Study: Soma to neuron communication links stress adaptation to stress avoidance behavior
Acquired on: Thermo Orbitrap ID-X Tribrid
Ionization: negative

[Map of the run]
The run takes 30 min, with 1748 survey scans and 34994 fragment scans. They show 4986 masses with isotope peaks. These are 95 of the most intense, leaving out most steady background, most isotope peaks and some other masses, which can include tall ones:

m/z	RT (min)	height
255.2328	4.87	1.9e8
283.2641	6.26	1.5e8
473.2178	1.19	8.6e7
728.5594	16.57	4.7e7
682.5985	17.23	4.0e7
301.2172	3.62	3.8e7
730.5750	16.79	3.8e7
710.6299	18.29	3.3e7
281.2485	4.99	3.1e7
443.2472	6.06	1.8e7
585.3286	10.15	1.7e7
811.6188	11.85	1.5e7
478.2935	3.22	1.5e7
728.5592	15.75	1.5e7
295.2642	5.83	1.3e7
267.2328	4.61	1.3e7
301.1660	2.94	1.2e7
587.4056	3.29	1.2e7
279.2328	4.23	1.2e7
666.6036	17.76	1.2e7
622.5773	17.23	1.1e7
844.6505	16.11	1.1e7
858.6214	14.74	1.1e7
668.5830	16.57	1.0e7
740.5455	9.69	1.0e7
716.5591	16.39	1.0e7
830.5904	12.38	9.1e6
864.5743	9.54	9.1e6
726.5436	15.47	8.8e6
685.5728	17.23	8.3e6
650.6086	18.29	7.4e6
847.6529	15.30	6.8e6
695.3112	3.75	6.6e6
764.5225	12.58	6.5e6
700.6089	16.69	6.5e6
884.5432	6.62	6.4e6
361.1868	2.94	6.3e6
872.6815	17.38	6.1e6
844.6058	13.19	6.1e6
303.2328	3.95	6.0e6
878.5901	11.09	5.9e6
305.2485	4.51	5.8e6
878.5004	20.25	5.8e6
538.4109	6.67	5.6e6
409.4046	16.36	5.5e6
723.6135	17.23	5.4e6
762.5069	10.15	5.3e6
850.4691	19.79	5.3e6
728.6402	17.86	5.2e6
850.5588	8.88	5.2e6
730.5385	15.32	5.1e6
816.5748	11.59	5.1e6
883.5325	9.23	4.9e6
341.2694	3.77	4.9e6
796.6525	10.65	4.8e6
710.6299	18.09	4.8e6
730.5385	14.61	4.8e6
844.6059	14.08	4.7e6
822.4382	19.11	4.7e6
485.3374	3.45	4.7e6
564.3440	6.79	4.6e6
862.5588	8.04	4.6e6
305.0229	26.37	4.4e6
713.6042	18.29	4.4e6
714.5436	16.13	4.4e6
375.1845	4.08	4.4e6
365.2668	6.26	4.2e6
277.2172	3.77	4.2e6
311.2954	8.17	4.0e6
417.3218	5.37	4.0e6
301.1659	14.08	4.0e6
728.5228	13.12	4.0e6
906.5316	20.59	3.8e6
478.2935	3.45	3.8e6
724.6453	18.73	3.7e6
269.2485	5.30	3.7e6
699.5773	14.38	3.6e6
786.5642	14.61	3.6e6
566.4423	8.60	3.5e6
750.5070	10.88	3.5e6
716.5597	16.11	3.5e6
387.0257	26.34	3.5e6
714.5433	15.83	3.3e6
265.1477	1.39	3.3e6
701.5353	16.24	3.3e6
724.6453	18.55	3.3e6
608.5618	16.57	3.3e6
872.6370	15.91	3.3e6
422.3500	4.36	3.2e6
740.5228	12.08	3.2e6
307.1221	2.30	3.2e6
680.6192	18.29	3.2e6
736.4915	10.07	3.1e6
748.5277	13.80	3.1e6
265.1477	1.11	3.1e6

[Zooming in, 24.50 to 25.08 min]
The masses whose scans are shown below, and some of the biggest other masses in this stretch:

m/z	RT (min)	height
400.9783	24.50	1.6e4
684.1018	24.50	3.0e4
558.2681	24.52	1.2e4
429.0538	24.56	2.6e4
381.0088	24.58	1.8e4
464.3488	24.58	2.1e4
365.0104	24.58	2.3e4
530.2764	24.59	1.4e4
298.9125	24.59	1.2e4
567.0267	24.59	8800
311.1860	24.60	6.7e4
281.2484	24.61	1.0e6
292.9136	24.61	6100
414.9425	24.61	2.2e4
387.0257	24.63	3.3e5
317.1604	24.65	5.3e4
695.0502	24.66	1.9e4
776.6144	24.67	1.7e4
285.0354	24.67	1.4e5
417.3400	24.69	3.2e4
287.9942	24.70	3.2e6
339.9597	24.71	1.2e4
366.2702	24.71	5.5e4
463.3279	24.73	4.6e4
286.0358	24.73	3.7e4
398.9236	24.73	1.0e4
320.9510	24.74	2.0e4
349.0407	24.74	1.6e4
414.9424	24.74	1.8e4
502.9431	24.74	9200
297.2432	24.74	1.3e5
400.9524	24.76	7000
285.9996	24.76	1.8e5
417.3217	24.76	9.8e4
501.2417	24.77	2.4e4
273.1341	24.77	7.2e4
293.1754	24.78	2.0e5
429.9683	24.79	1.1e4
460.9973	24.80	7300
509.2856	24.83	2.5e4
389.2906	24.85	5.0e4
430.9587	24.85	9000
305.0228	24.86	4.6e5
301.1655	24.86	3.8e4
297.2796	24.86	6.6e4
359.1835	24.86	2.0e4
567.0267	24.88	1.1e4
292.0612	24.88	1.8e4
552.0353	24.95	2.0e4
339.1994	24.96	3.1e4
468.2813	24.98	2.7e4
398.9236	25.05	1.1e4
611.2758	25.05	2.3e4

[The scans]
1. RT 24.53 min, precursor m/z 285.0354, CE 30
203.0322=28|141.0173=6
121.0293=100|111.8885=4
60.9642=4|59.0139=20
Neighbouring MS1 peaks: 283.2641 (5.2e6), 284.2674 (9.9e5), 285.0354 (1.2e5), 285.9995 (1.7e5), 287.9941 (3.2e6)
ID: Tentative formulas, best first: C10H9N2O8-, score 0.11. The spectrum may be mixed.

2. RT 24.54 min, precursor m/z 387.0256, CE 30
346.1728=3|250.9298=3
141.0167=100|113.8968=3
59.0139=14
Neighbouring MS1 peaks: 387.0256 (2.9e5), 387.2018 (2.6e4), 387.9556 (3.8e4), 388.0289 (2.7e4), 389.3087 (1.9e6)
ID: Reads as salt cluster ion (C10H15O10Na4-). Confidence 0.88.

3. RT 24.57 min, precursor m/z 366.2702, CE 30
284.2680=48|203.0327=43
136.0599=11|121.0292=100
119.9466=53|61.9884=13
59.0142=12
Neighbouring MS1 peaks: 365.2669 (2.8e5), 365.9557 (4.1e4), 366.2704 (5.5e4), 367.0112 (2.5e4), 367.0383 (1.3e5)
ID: No annotation. The spectrum may be mixed.

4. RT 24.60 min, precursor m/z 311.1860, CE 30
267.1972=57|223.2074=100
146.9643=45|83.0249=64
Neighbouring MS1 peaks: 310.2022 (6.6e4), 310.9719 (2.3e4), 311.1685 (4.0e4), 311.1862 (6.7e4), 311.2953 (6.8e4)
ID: Tentative composition C17H27O5-. A better scan would help confirm this. Confidence 0.83. The spectrum may be mixed.
Peak formulas, by exact mass: 267.1972: C16H27O3- loss of CO2; 223.2074: C15H27O- loss of C2O4

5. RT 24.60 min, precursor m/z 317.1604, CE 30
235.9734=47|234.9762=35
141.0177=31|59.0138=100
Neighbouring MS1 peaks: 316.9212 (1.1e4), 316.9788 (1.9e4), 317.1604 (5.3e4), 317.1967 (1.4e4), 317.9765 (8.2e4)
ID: Tentative composition C15H25O7-. A better scan would help confirm this. Much of the strong signal is not assigned to this ion.

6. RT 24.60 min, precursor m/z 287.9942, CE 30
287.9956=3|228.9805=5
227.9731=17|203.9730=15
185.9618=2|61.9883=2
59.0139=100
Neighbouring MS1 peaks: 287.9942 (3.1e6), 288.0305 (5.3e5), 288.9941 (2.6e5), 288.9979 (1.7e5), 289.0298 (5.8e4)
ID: Neutral losses: C2H4O2 to 227.9731. Tentative formulas, best first: C8H8N3O5P2-, score 0.60. If right, neutral C8H9N3O5P2, [M-H]-. Assuming C8H8N3O5P2-: fragments: 227.9731 C6H4N3O3P2-, 203.9730 C4H4N3O3P2-, 59.0139 C2H3O2-.

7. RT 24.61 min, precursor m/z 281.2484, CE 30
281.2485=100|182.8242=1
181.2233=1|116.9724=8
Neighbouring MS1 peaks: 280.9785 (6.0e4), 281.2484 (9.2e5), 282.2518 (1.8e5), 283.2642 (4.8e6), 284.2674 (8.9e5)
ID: Tentative composition C18H33O2-. A better scan would help confirm this.

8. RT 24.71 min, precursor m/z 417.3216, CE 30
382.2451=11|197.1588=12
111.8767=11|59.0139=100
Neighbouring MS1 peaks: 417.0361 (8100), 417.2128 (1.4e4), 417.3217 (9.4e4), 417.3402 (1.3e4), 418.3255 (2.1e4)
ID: Composition C23H45O6-; not identified further. Confidence 0.96.
Peak formulas, by exact mass: 59.0139: C2H3O2-

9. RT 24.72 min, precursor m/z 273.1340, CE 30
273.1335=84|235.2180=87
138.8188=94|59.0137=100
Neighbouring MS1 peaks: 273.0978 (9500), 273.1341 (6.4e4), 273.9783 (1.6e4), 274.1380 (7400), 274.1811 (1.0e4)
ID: Tentative composition C13H21O6-.

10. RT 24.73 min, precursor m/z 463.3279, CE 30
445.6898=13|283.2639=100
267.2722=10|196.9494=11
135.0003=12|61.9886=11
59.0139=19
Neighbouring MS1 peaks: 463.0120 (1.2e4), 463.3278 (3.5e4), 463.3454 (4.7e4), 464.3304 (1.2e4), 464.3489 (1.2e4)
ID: Tentative composition C24H47O8-. This ion alone may not settle the call. Confidence 0.87. The spectrum may be mixed.
Peak formulas, by exact mass: 283.2639: C18H35O2- loss of C6H12O6; 59.0139: C2H3O2-

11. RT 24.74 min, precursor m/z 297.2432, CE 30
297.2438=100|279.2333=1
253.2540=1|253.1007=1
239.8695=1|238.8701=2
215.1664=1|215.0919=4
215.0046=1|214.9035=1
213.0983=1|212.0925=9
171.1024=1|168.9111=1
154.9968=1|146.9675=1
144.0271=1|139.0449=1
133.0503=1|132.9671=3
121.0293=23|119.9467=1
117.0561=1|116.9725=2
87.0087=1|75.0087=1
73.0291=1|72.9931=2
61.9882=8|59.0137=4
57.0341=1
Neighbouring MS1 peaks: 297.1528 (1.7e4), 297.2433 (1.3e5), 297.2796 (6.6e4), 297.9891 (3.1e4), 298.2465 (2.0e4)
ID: Composition C18H33O3-; not identified further. The spectrum may be mixed.

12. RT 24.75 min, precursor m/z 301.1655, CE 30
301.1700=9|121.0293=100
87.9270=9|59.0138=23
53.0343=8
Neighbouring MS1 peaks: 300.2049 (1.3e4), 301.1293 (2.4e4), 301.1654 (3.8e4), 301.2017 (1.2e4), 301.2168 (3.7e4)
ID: Composition C15H25O6-; not identified further. Confidence 0.91.
Peak formulas, by exact mass: 121.0293: C7H5O2-; 59.0138: C2H3O2-

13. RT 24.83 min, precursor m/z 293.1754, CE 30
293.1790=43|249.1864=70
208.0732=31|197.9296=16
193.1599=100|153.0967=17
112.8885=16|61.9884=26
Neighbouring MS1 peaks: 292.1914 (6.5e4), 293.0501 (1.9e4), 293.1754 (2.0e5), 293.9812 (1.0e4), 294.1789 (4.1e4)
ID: Composition C17H25O4-; not identified further. Confidence 0.99.
Peak formulas, by exact mass: 293.1790: precursor; 249.1864: C16H25O2- loss of CO2; 208.0732: C11H12O4-•; 193.1599: C13H21O- loss of C4H4O3

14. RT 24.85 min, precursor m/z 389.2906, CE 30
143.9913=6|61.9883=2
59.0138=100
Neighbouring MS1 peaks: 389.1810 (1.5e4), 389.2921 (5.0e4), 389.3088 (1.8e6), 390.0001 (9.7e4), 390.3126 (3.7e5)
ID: Composition C21H41O6-; not identified further. Confidence 0.91.
Peak formulas, by exact mass: 59.0138: C2H3O2-

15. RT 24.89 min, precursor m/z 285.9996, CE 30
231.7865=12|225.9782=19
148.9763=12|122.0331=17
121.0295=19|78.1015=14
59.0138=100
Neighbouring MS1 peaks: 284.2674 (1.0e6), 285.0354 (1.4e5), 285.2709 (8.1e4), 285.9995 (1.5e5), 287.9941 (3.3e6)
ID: Neutral losses: C2H4O2 to 225.9782. Tentative formulas, best first: C6H10ClN3O6P-, score 0.12; C7H10Cl2N3O5-, score 0.11.

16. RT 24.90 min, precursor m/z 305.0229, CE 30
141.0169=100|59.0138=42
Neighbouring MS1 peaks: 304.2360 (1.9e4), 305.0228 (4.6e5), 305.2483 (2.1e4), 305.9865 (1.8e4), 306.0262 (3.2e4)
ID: Reads as salt cluster ion (C8H12O8Na3-). Confidence 0.97.

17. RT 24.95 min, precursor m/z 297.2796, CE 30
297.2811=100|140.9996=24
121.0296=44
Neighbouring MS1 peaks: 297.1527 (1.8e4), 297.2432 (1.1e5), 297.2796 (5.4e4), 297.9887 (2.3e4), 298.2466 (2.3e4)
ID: Tentative composition C19H37O2-. A better scan would help confirm this. The spectrum may be mixed.

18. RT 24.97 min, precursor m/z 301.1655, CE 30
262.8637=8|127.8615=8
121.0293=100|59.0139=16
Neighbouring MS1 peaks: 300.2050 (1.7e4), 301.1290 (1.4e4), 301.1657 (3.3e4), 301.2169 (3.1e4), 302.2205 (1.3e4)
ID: Tentative composition C15H25O6-. Confidence 0.85. The spectrum may be mixed.
Peak formulas, by exact mass: 121.0293: C7H5O2-; 59.0139: C2H3O2-

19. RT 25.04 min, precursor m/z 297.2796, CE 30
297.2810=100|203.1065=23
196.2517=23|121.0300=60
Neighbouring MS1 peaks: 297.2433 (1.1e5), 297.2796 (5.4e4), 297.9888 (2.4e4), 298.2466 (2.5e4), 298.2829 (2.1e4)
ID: Tentative composition C19H37O2-. The spectrum may be mixed.

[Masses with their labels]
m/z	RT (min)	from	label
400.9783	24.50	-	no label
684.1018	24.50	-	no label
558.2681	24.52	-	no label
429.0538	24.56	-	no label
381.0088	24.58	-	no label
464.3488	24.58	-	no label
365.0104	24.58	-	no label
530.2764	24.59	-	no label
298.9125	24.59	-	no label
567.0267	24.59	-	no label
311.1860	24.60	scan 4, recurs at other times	tentatively C17H27O5- (the spectrum may be mixed) (perhaps background, or a peak's tail)
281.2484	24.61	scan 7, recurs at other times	tentatively C18H33O2- (perhaps background, or a peak's tail)
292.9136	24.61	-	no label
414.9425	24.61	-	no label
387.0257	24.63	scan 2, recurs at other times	probably a salt cluster ion (perhaps background, or a peak's tail)
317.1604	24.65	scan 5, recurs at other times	tentatively C15H25O7- (the spectrum may be mixed) (perhaps background, or a peak's tail)
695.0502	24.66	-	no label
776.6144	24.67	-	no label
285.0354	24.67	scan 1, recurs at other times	no label (perhaps background, or a peak's tail)
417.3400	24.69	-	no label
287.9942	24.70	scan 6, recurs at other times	no label (perhaps background, or a peak's tail)
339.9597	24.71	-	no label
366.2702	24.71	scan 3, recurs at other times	no label (perhaps background, or a peak's tail)
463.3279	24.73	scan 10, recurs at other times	tentatively C24H47O8- (the spectrum may be mixed) (perhaps background, or a peak's tail)
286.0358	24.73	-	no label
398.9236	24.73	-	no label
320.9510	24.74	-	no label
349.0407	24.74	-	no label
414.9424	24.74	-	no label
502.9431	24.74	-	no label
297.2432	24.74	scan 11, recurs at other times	probably C18H33O3- (the spectrum may be mixed) (perhaps background, or a peak's tail)
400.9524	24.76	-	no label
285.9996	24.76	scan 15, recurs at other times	no label (perhaps background, or a peak's tail)
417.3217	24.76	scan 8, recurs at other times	C23H45O6- (perhaps background, or a peak's tail)
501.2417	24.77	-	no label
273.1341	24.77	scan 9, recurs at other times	tentatively C13H21O6- (perhaps background, or a peak's tail)
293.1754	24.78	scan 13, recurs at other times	C17H25O4- (perhaps background, or a peak's tail)
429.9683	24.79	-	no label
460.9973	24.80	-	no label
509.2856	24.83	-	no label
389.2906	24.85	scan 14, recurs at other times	C21H41O6- (perhaps background, or a peak's tail)
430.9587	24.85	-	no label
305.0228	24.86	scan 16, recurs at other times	probably a salt cluster ion (perhaps background, or a peak's tail)
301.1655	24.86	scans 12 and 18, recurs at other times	C15H25O6- (perhaps background, or a peak's tail)
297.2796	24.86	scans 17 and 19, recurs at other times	tentatively C19H37O2- (the spectrum may be mixed) (perhaps background, or a peak's tail)
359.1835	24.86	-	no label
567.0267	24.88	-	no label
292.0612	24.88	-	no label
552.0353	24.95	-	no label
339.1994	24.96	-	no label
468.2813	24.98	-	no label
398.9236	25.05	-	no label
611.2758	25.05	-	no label